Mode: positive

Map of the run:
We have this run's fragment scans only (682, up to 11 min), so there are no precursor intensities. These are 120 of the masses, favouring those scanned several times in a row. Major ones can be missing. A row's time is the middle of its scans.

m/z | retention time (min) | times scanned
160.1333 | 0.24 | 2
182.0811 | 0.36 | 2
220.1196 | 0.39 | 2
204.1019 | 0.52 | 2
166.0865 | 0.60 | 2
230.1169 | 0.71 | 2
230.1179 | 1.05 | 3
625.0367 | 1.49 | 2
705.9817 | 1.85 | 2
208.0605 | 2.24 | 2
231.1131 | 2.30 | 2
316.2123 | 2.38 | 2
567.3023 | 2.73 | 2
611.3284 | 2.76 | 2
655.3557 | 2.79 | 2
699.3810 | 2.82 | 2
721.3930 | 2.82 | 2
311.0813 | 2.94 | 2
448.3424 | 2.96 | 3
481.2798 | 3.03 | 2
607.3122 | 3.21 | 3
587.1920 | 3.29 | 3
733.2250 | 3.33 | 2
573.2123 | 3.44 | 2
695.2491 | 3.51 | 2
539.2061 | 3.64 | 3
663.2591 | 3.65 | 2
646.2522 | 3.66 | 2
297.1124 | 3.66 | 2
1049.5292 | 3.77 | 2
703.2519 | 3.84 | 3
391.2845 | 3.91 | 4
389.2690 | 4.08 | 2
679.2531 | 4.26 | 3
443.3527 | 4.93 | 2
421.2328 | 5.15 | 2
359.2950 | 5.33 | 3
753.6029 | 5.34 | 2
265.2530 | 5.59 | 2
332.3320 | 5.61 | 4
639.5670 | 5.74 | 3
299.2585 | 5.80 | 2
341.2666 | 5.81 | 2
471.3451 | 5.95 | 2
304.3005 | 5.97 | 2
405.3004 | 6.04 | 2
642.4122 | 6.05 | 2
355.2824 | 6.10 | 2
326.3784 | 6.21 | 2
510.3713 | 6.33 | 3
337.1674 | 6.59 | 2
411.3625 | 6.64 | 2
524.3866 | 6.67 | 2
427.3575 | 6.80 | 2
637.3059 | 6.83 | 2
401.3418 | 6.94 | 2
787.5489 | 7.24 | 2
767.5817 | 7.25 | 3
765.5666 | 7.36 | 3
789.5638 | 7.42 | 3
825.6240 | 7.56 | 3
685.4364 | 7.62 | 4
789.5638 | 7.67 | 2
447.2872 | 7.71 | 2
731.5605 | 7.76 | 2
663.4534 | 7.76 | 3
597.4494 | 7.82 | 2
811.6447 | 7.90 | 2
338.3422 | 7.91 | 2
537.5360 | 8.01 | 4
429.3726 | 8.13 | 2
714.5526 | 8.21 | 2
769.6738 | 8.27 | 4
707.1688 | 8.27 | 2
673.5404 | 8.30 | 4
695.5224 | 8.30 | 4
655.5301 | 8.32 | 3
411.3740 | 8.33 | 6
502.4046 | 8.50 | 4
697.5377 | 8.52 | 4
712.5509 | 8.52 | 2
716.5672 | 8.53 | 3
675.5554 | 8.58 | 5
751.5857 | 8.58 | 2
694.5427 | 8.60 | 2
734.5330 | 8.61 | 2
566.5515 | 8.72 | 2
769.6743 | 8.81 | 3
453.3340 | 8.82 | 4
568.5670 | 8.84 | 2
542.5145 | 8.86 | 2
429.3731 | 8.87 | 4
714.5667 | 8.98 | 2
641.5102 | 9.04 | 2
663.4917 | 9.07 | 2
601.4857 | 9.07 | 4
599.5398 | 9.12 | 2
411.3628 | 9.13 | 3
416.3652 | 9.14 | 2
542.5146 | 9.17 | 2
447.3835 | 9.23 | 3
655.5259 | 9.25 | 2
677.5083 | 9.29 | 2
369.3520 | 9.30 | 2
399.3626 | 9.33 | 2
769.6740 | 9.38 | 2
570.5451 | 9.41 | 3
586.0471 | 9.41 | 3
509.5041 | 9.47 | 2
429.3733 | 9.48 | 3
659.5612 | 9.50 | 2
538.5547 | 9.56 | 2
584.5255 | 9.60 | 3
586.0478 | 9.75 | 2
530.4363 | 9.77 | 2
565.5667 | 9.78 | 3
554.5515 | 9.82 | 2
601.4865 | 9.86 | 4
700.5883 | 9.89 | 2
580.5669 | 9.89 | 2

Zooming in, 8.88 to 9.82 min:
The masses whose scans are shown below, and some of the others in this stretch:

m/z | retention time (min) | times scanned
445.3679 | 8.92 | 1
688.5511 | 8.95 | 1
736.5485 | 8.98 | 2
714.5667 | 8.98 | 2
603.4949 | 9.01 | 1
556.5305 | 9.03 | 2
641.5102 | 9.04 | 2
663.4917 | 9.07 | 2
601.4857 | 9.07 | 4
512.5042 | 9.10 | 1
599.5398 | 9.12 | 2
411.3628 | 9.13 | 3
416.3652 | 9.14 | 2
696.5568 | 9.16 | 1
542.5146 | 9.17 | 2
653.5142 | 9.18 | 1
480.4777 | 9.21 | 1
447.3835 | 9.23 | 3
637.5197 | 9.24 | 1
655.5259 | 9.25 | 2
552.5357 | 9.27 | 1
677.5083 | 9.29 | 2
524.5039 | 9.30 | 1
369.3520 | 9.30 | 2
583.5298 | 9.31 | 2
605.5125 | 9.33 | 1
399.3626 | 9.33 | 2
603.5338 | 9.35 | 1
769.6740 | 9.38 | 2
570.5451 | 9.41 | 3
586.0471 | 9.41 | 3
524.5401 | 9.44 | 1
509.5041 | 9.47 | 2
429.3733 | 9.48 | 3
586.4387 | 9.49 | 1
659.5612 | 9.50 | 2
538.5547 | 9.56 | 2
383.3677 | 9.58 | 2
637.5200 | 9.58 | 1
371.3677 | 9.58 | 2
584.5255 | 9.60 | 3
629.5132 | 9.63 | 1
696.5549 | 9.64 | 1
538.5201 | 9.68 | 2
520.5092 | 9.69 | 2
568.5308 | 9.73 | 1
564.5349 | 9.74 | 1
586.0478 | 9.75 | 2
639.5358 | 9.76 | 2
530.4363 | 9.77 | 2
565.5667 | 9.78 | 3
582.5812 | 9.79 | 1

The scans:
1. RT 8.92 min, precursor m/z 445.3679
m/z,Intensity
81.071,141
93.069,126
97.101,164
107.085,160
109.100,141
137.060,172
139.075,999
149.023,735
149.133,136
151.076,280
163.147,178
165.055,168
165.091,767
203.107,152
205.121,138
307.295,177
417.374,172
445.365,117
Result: Ion formula C29H49O3+; adduct and structure open. Estimated probability 0.98.
Chance of each structure for C29H48O3 [M+H]+:
- CC(=CC(=O)c1c(C)c(O)c(C)c(C)c1O)CCCC(C)CCCC(C)CCCC(C)C, p=0.06
- CC(=CCC1=C(C)C(=O)C2(C)OC2(C)C1=O)CCCC(C)CCCC(C)CCCC(C)C, p=0.03
- Cc1c(C)c2c(c(C=O)c1O)CCC(C)(CCCC(C)CCCC(C)CCCC(C)C)O2, p=0.03
- Cc1cc2c(c(C)c1O)C(=O)CC(C)(CCCC(C)CCCC(C)CCCCC(C)C)O2 (in silico), p=0.03
- something else, p=0.85
Peak assignments:
- 97.101 = C7H13+
- 137.060 = C8H9O2+
- 139.075 = C8H11O2+
- 149.023 = C8H5O3+
- 149.133 = C11H17+
- 151.076 = C9H11O2+
- 165.055 = C9H9O3+
- 165.091 = C10H13O2+
- 203.107 = C13H15O2+
- 417.374 = C28H49O2+ loss of CO
- 445.365 = precursor

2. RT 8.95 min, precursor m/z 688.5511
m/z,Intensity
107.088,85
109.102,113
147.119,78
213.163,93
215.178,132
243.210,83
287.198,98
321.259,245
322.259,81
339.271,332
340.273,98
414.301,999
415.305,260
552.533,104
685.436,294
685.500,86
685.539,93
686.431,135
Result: Ion formula C42H74NO6+; adduct and structure open. Estimated probability 0.95.
Peak assignments:
- 109.102 = C8H13+
- 213.163 = C16H21+
- 243.210 = C18H27+
- 321.259 = C24H33+
- 322.259 = C16H36NO5+
- 414.301 = C26H40NO3+

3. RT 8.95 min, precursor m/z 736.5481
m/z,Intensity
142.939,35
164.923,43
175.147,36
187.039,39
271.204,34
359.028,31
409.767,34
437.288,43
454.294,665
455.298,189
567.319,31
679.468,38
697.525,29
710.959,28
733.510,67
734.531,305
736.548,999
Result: C44H75NNaO6+; most likely C44H75NO6 as [M+Na]+. No structure assigned. Estimated probability 0.91.
Chance of each structure for C44H75NO6 [M+Na]+:
- CCCCCCCCC=CCCCCCCCC(=O)OC1CCC2(C)C(CCC3C2CC(O)C2(C)C(C(C)CCC(=O)NCC(=O)O)CCC32)C1 (in silico), p=0.08
- CCCCCCCCC=CCCCCCCCC(=O)OC1CC2C(CCC3CC(O)CCC32C)C2CCC(C(C)CCC(=O)NCC(=O)O)C12C (in silico), p=0.05
- CCCCCCCCC=CCCCCCCCC(=O)OC1CC2CC(O)CCC2(C)C2CCC3(C)C(C(C)CCC(=O)NCC(=O)O)CCC3C12 (in silico), p=0.03
- something else, p=0.84
Peak assignments:
- 187.039 = C11H7O3+
- 271.204 = C17H28NaO+
- 437.288 = C23H42NaO6+
- 736.548 = precursor

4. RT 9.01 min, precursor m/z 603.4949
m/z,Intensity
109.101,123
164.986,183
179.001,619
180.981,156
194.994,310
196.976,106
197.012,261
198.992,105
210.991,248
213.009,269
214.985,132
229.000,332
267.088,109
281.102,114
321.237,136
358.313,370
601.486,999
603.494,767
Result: Ion formula probably C36H68NaO5+. This scan alone may not settle the call. Much of the strong signal is not assigned to this ion.

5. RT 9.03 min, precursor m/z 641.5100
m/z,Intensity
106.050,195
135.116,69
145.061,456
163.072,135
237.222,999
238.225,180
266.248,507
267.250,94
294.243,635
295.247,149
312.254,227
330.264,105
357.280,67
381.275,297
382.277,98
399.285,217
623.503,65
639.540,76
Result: C36H69N2O7+; most likely C36H68N2O7 as [M+H]+. No structure assigned. Estimated probability 0.99.
Chance of each structure for C36H68N2O7 [M+H]+:
- Topostin D (D640), CCCCCCCCCCCCCC(CC(=O)NCC(=O)NC(CO)C(=O)O)OC(=O)CCCCCCCCCCCC(C)C, p=0.21
- CC(C)CCCCCCCCCCCC(=O)OC(CCCCCCCCCCC(C)C)CC(=O)NCC(=O)NC(CO)C(=O)O, p=0.20
- NAGlySer 15:0/16:0, CCCCCCCCCCCCCCC(=O)OC(CCCCCCCC)CCCCCCC(=O)NCC(=O)NC(CO)C(=O)O, p=0.13
- something else, p=0.46
Peak assignments:
- 106.050 = C3H8NO3+
- 145.061 = C5H9N2O3+
- 163.072 = C5H11N2O4+
- 237.222 = C16H29O+
- 266.248 = C17H32NO+
- 294.243 = C18H32NO2+
- 312.254 = C18H34NO3+
- 330.264 = C18H36NO4+
- 381.275 = C21H37N2O4+
- 399.285 = C21H39N2O5+

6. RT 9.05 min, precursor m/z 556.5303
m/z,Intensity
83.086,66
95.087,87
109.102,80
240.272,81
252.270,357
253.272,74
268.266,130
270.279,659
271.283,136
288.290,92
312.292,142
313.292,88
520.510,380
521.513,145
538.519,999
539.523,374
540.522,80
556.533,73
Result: C34H70NO4+; most likely C34H69NO4 as [M+H]+. No structure assigned. Estimated probability 0.99. Likely class: Sphingolipids.
Peak assignments:
- 83.086 = C6H11+
- 95.087 = C7H11+
- 109.102 = C8H13+
- 252.270 = C17H34N+
- 270.279 = C17H36NO+
- 288.290 = C17H38NO2+
- 520.510 = C34H66NO2+ loss of 2 H2O
- 538.519 = C34H68NO3+ loss of H2O
- 556.533 = precursor

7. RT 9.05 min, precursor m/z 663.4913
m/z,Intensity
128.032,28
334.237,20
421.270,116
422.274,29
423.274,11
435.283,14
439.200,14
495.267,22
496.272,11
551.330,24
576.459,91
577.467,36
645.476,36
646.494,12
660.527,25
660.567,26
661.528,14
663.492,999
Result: Appears at about the same time as scan 5, and together they fit one molecule, C36H68N2O7, as [M+H]+ there and [M+Na]+ here. The ion is then C36H68N2NaO7+.

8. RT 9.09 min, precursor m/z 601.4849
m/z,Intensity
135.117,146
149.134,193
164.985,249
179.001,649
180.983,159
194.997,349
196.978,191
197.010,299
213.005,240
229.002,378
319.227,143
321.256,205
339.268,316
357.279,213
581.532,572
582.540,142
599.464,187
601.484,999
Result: Low-mass fragments fit 135.117 C10H15+.

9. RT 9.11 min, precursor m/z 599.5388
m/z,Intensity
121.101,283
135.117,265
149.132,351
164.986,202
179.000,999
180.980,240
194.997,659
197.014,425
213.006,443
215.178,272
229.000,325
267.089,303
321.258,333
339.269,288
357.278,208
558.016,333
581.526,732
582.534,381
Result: Low-mass fragments fit 149.132 C11H17+, 135.117 C10H15+, 121.101 C9H13+.

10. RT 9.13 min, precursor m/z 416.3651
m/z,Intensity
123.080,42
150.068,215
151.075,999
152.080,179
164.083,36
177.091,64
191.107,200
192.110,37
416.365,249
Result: Candidate ion formulas, none certain: C24H51NO2P+, score 0.23.

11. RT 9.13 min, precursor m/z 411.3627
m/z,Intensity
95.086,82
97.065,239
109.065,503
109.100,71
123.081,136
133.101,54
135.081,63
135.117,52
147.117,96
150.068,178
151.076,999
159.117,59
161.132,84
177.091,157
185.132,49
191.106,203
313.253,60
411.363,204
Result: Low-mass fragments fit 159.117 C12H15+, 147.117 C11H15+, 135.117 C10H15+, 135.081 C9H11O+, 133.101 C10H13+, 123.081 C8H11O+, 109.065 C7H9O+, 97.065 C6H9O+, 95.086 C7H11+.

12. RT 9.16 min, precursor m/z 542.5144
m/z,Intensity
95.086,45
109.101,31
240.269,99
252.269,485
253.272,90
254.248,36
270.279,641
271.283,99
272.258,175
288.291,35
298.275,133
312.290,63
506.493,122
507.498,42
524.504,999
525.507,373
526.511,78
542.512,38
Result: C33H68NO4+; most likely C33H67NO4 as [M+H]+. No structure assigned. Estimated probability 0.99.
Peak assignments:
- 95.086 = C7H11+
- 240.269 = C16H34N+
- 252.269 = C17H34N+
- 270.279 = C17H36NO+
- 272.258 = C16H34NO2+
- 298.275 = C18H36NO2+
- 312.290 = C19H38NO2+
- 506.493 = C33H64NO2+ loss of 2 H2O
- 524.504 = C33H66NO3+ loss of H2O
- 542.512 = precursor

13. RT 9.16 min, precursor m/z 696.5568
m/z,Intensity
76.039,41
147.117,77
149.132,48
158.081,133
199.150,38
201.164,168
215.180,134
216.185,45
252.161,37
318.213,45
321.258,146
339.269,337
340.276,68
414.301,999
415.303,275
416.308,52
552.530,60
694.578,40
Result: Ion formula probably C44H74NO5+. Estimated probability 0.81.
Peak assignments:
- 76.039 = C2H6NO2+
- 147.117 = C11H15+
- 149.132 = C11H17+
- 158.081 = C7H12NO3+
- 201.164 = C15H21+
- 215.180 = C16H23+
- 321.258 = C24H33+
- 339.269 = C24H35O+
- 414.301 = C26H40NO3+

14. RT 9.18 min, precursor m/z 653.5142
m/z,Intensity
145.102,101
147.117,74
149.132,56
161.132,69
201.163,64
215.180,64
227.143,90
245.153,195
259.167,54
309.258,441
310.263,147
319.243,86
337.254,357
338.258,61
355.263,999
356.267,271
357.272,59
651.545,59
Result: C42H69O5+; most likely C42H68O5 as [M+H]+. No structure assigned. Estimated probability 0.91.
Chance of each structure for C42H68O5 [M+H]+:
- CCCCCC=CCC=CCCCCCCCC(=O)OC1CCC2(C)C(CCC3C2CC(=O)C2(C)C(C(C)CCC(=O)O)CCC32)C1 (in silico), p=0.21
- something else, p=0.79
Peak assignments:
- 145.102 = C11H13+
- 147.117 = C11H15+
- 149.132 = C11H17+
- 161.132 = C12H17+
- 201.163 = C15H21+
- 215.180 = C16H23+
- 227.143 = C16H19O+
- 245.153 = C16H21O2+
- 309.258 = C23H33+
- 319.243 = C24H31+
- 337.254 = C24H33O+
- 355.263 = C24H35O2+

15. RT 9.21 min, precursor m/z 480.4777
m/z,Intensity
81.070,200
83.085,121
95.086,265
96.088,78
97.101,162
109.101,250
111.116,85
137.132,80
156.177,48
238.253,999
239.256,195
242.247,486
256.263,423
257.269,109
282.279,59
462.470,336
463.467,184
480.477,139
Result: Tentatively the lipid Cer 31:0;O2 (C31H63NO3, [M+H-H2O]+). Estimated probability 0.60.
Peak assignments:
- 81.070 = C6H9+
- 83.085 = C6H11+
- 95.086 = C7H11+
- 97.101 = C7H13+
- 109.101 = C8H13+
- 111.116 = C8H15+
- 137.132 = C10H17+
- 238.253 = C16H32N+
- 256.263 = C16H34NO+
- 282.279 = C18H36NO+ loss of C13H26O
- 480.477 = precursor

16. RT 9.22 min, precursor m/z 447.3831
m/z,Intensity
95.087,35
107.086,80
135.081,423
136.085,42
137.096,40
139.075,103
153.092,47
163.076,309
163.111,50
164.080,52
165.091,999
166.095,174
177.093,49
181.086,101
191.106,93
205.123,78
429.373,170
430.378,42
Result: C29H51O3+; most likely C29H50O3 as [M+H]+. No structure assigned. Estimated probability 0.85.
Chance of each structure for C29H50O3 [M+H]+:
- Tocopherylquinone, CC1=C(C)C(=O)C(CCC(C)(O)CCCC(C)CCCC(C)CCCC(C)C)=C(C)C1=O, p=0.50
- CC1=C(C)C(=O)C2(CCC(C)CCCC(C)CCCC(C)CCCC(C)C)OC2(C)C1=O, p=0.06
- CC1=C(C)C2=C(CCC(C)(CCCC(C)CCCC(C)CCCC(C)C)O2)C(C)(O)C1=O, p=0.06
- Cc1c(O)c(C)c2c(c1CO)OC(C)(CCCC(C)CCCC(C)CCCC(C)C)CC2, p=0.05
- CC1=C(C)C(C)(O)C(=O)C2=C1OC(C)(CCCC(C)CCCC(C)CCCC(C)C)CC2, p=0.04
- something else, p=0.29
Peak assignments:
- 107.086 = C8H11+
- 135.081 = C9H11O+
- 139.075 = C8H11O2+
- 153.092 = C9H13O2+
- 163.076 = C10H11O2+
- 163.111 = C11H15O+
- 165.091 = C10H13O2+
- 181.086 = C10H13O3+
- 191.106 = C12H15O2+
- 205.123 = C13H17O2+
- 429.373 = C29H49O2+ loss of H2O

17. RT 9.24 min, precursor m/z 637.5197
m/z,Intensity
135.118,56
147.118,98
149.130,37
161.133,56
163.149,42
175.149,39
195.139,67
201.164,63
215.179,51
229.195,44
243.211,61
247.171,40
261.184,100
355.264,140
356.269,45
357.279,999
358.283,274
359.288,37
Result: Tentatively CCCCCC=CCC=CCCCCCCCC(=O)OC1CCC2(C)C(CCC3C2CC(O)C2(C)C(C(C)CCC(=O)O)CCC32)C1 or a related isomer (C42H70O5, [M+H-H2O]+). Estimated probability 0.58.
Peak assignments:
- 147.118 = C11H15+
- 161.133 = C12H17+
- 163.149 = C12H19+
- 195.139 = C12H19O2+
- 201.164 = C15H21+
- 215.179 = C16H23+
- 229.195 = C17H25+
- 243.211 = C18H27+
- 355.264 = C24H35O2+
- 357.279 = C24H37O2+

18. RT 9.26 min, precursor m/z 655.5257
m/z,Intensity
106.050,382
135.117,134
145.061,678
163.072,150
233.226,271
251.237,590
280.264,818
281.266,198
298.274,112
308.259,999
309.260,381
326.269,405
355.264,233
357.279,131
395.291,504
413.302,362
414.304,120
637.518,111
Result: C37H71N2O7+; most likely C37H70N2O7 as [M+H]+. No structure assigned. Estimated probability 0.99. Likely class: Carboxylic acids and derivatives.
Chance of each structure for C37H70N2O7 [M+H]+:
- CC(C)CCCCCCCCCCCC(=O)OC(CCCCCCCCCCCC(C)C)CC(=O)NCC(=O)NC(CO)C(=O)O, p=0.49
- NAGlySer 15:0/17:0, CCCCCCCCCCCCCCC(=O)OC(CCCCCCCC)CCCCCCCC(=O)NCC(=O)NC(CO)C(=O)O, p=0.05
- something else, p=0.46
Peak assignments:
- 106.050 = C3H8NO3+
- 135.117 = C10H15+
- 145.061 = C5H9N2O3+
- 163.072 = C5H11N2O4+
- 233.226 = C17H29+
- 251.237 = C17H31O+
- 280.264 = C18H34NO+
- 298.274 = C18H36NO2+
- 308.259 = C19H34NO2+
- 326.269 = C19H36NO3+
- 355.264 = C24H35O2+
- 357.279 = C24H37O2+
- 395.291 = C22H39N2O4+
- 413.302 = C22H41N2O5+
- 637.518 = C37H69N2O6+ loss of H2O

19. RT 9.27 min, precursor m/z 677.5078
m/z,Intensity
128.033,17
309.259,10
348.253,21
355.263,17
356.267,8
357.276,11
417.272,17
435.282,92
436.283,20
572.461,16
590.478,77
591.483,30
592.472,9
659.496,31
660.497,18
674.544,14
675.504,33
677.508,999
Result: Comes out with scan 18, and together they fit one molecule, C37H70N2O7, as [M+H]+ there and [M+Na]+ here. That would make the ion C37H70N2NaO7+.
Chance of each structure for C37H70N2O7 [M+Na]+:
- CC(C)CCCCCCCCCCCC(=O)OC(CCCCCCCCCCCC(C)C)CC(=O)NCC(=O)NC(CO)C(=O)O, p=0.48
- NAGlySer 15:0/17:0, CCCCCCCCCCCCCCC(=O)OC(CCCCCCCC)CCCCCCCC(=O)NCC(=O)NC(CO)C(=O)O, p=0.07
- CCCC(C)CCCCCCCCCC(CC(=O)NCC(=O)NC(CO)C(=O)O)OC(=O)CCCCCCCCCCCC(C)C, p=0.05
- something else, p=0.40
Peak assignments:
- 128.033 = C3H7NNaO3+
- 309.259 = C23H33+
- 417.272 = C22H38N2NaO4+
- 435.282 = C22H40N2NaO5+
- 659.496 = C37H68N2NaO6+ loss of H2O

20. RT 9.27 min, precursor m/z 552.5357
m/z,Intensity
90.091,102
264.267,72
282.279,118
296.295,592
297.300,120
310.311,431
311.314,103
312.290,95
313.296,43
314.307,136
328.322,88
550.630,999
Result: Ion formula probably C35H70NO3+. Estimated probability 0.86.
Peak assignments:
- 90.091 = C4H12NO+
- 282.279 = C18H36NO+
- 296.295 = C19H38NO+
- 310.311 = C20H40NO+
- 312.290 = C19H38NO2+
- 314.307 = C19H40NO2+
- 328.322 = C20H42NO2+

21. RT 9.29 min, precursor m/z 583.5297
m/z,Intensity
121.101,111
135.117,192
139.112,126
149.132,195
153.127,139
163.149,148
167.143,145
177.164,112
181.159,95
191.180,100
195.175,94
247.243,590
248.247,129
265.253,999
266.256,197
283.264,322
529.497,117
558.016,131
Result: C36H71O5+; most likely C36H70O5 as [M+H]+. No structure assigned. Estimated probability 0.93.
Chance of each structure for C36H70O5 [M+H]+:
- 12-(12-hydroxyoctadecanoyloxy)octadecanoic acid, CCCCCCC(O)CCCCCCCCCCC(=O)OC(CCCCCC)CCCCCCCCCCC(=O)O, p=0.13
- 12-(7-hydroxyoctadecanoyloxy)octadecanoic acid, CCCCCCCCCCCC(O)CCCCCC(=O)OC(CCCCCC)CCCCCCCCCCC(=O)O, p=0.06
- something else, p=0.81
Peak assignments:
- 121.101 = C9H13+
- 135.117 = C10H15+
- 139.112 = C9H15O+
- 149.132 = C11H17+
- 153.127 = C10H17O+
- 163.149 = C12H19+
- 167.143 = C11H19O+
- 177.164 = C13H21+
- 181.159 = C12H21O+
- 191.180 = C14H23+
- 195.175 = C13H23O+
- 247.243 = C18H31+
- 265.253 = C18H33O+
- 283.264 = C18H35O2+
- 529.497 = C36H65O2+ loss of 3 H2O

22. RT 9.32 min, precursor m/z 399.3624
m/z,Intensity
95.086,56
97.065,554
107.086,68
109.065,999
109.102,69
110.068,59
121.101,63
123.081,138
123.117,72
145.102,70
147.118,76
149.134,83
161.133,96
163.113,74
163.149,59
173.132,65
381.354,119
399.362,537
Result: [M+H]+ of C28H46O; best candidate, uncertain: campest-4-en-3-one, CC(C)C(C)CCC(C)C1CCC2C3CCC4=CC(=O)CCC4(C)C3CCC12C. Estimated probability 0.69.
Chance of each structure for C28H46O [M+H]+:
- campest-4-en-3-one, CC(C)C(C)CCC(C)C1CCC2C3CCC4=CC(=O)CCC4(C)C3CCC12C, p=0.69
- CCC(C)CCCC(C)C1CCC2C3CCC4=CC(=O)CCC4(C)C3CCC12C, p=0.03
- something else, p=0.28
Peak assignments:
- 95.086 = C7H11+
- 97.065 = C6H9O+
- 107.086 = C8H11+
- 109.065 = C7H9O+
- 109.102 = C8H13+
- 121.101 = C9H13+
- 123.081 = C8H11O+
- 123.117 = C9H15+
- 145.102 = C11H13+
- 147.118 = C11H15+
- 149.134 = C11H17+
- 161.133 = C12H17+
- 163.149 = C12H19+
- 173.132 = C13H17+
- 399.362 = precursor

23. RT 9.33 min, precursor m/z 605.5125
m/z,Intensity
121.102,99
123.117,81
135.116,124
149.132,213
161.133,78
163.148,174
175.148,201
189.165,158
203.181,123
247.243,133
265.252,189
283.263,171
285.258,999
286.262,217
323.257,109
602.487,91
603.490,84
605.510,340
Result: Comes out with scan 21, and the two masses fit one molecule, C36H70O5, as [M+H]+ there and [M+Na]+ here. That would make the ion C36H70NaO5+.
Peak assignments:
- 121.102 = C9H13+
- 123.117 = C9H15+
- 135.116 = C10H15+
- 149.132 = C11H17+
- 161.133 = C12H17+
- 163.148 = C12H19+
- 175.148 = C13H19+
- 189.165 = C14H21+
- 203.181 = C15H23+
- 247.243 = C18H31+
- 265.252 = C18H33O+
- 283.263 = C18H35O2+
- 285.258 = C21H33+
- 323.257 = C18H36NaO3+
- 605.510 = precursor

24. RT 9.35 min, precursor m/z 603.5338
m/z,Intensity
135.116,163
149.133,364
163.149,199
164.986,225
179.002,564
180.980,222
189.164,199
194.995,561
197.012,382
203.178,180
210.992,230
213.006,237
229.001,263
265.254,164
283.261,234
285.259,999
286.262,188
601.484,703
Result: Ion formula probably C39H71O4+. Much of the strong signal is not assigned to this ion.

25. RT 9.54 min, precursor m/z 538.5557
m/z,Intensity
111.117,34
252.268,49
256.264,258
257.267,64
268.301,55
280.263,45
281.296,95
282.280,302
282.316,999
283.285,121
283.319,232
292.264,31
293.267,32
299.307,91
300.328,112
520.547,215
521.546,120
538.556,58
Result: Candidate ion formulas, none certain: C35H72NO2+, score 0.95. Top candidate: [M+H]+ of C35H71NO2. If C35H72NO2+: assigned product ions: 520.547 C35H70NO+, 300.328 C19H42NO+, 282.316 C19H40N+, 282.280 C18H36NO+, 280.263 C18H34NO+, 268.301 C18H38N+, 256.264 C16H34NO+.

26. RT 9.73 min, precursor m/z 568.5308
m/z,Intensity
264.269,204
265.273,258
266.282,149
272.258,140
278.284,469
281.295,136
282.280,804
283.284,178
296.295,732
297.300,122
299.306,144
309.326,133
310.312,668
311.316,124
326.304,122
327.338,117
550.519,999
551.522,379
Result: Probably Cer 35:1;O3, C35H69NO4, as [M+H]+. Estimated probability 0.86.
Peak assignments:
- 264.269 = C18H34N+
- 272.258 = C16H34NO2+
- 278.284 = C19H36N+
- 282.280 = C18H36NO+
- 296.295 = C19H38NO+
- 310.312 = C20H40NO+
- 550.519 = C35H68NO3+ loss of H2O

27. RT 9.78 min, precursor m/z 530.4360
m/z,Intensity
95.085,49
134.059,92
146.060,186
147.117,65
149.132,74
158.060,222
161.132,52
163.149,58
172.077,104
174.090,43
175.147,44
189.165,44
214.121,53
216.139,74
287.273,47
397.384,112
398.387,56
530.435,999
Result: Candidate ion formulas, none certain: C37H56NO+, score 0.49. Low-mass fragments fit 163.149 C12H19+, 161.132 C12H17+, 149.132 C11H17+, 147.117 C11H15+.

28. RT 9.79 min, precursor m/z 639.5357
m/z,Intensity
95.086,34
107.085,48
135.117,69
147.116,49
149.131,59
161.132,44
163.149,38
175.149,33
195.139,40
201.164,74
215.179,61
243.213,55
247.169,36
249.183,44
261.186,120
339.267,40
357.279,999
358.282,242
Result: Ion formula probably C42H71O4+. Estimated probability 0.90.
Peak assignments:
- 107.085 = C8H11+
- 135.117 = C10H15+
- 147.116 = C11H15+
- 161.132 = C12H17+
- 201.164 = C15H21+
- 215.179 = C16H23+
- 261.186 = C17H25O2+
- 339.267 = C24H35O+
- 357.279 = C24H37O2+

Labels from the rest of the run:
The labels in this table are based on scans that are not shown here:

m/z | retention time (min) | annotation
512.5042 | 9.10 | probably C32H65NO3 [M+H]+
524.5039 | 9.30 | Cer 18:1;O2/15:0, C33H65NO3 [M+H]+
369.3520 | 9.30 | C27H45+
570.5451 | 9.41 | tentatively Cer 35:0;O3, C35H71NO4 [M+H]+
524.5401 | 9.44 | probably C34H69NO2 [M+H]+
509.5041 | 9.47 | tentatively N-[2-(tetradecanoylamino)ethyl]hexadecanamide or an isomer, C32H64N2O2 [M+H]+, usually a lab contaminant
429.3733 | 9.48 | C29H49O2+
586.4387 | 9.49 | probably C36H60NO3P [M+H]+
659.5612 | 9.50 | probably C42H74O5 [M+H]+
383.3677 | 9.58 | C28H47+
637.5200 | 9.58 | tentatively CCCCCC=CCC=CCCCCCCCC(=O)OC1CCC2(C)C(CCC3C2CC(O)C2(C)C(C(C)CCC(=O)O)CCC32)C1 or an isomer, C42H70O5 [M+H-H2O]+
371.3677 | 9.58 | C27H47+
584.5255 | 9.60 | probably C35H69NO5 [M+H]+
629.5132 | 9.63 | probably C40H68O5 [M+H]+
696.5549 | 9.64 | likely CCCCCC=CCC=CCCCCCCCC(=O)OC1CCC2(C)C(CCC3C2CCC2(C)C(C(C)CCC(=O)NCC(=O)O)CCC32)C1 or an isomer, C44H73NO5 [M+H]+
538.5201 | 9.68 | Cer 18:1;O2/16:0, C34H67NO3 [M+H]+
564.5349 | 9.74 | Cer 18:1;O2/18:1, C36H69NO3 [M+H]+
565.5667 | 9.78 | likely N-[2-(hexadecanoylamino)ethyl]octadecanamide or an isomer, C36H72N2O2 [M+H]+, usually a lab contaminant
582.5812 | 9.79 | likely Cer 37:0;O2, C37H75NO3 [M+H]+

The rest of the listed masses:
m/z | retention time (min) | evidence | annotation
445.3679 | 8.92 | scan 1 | C29H49O3+
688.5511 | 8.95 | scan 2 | C42H74NO6+
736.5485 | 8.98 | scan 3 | probably C44H75NO6 [M+Na]+
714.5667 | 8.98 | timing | probably [M+H]+ of the molecule that gives 736.5485 (C44H75NO6)
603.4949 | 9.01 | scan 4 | tentatively C36H68NaO5+ (the spectrum may be mixed)
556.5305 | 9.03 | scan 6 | probably C34H69NO4 [M+H]+
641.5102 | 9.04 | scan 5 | probably C36H68N2O7 [M+H]+
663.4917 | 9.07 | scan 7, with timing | probably [M+Na]+ of the molecule that gives 641.5102 (C36H68N2O7)
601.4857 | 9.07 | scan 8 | unknown
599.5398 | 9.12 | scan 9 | unknown
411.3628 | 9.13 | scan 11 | unknown
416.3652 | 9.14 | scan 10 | unknown
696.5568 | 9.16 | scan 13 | tentatively C44H74NO5+
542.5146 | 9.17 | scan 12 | probably C33H67NO4 [M+H]+
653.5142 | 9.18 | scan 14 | probably C42H68O5 [M+H]+
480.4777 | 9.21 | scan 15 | tentatively Cer 31:0;O2, C31H63NO3 [M+H-H2O]+
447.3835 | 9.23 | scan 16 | probably C29H50O3 [M+H]+
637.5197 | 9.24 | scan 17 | tentatively CCCCCC=CCC=CCCCCCCCC(=O)OC1CCC2(C)C(CCC3C2CC(O)C2(C)C(C(C)CCC(=O)O)CCC32)C1 or an isomer, C42H70O5 [M+H-H2O]+
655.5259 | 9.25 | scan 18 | probably C37H70N2O7 [M+H]+
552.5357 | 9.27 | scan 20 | tentatively C35H70NO3+
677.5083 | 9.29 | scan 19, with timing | probably [M+Na]+ of the molecule that gives 655.5259 (C37H70N2O7)
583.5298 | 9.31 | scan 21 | probably C36H70O5 [M+H]+
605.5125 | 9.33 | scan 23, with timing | probably [M+Na]+ of the molecule that gives 583.5298 (C36H70O5)
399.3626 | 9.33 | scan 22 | tentatively campest-4-en-3-one, C28H46O [M+H]+
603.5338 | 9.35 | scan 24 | tentatively C39H71O4+ (the spectrum may be mixed)
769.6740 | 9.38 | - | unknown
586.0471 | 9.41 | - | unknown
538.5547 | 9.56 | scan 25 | unknown
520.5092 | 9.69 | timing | probably [M+H-H2O]+ of the molecule that gives 538.5201 (Cer 18:1;O2/16:0)
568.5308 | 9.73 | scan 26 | likely Cer 35:1;O3, C35H69NO4 [M+H]+
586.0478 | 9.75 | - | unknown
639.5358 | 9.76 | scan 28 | tentatively C42H71O4+
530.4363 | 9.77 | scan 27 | unknown

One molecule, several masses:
- At 8.98 min, 2 masses probably come from one molecule, C44H75NO6: 736.5485 [M+Na]+ and 714.5667 [M+H]+.
- At 9.04 min, 2 masses probably come from one molecule, C36H68N2O7: 641.5102 [M+H]+ and 663.4917 [M+Na]+.
- At 9.25 min, 2 masses probably come from one molecule, C37H70N2O7: 655.5259 [M+H]+ and 677.5083 [M+Na]+.
- At 9.31 min, 2 masses probably come from one molecule, C36H70O5: 583.5298 [M+H]+ and 605.5125 [M+Na]+.
- At 9.68 min, 2 masses probably come from one molecule, Cer 18:1;O2/16:0 (C34H67NO3): 538.5201 [M+H]+ and 520.5092 [M+H-H2O]+.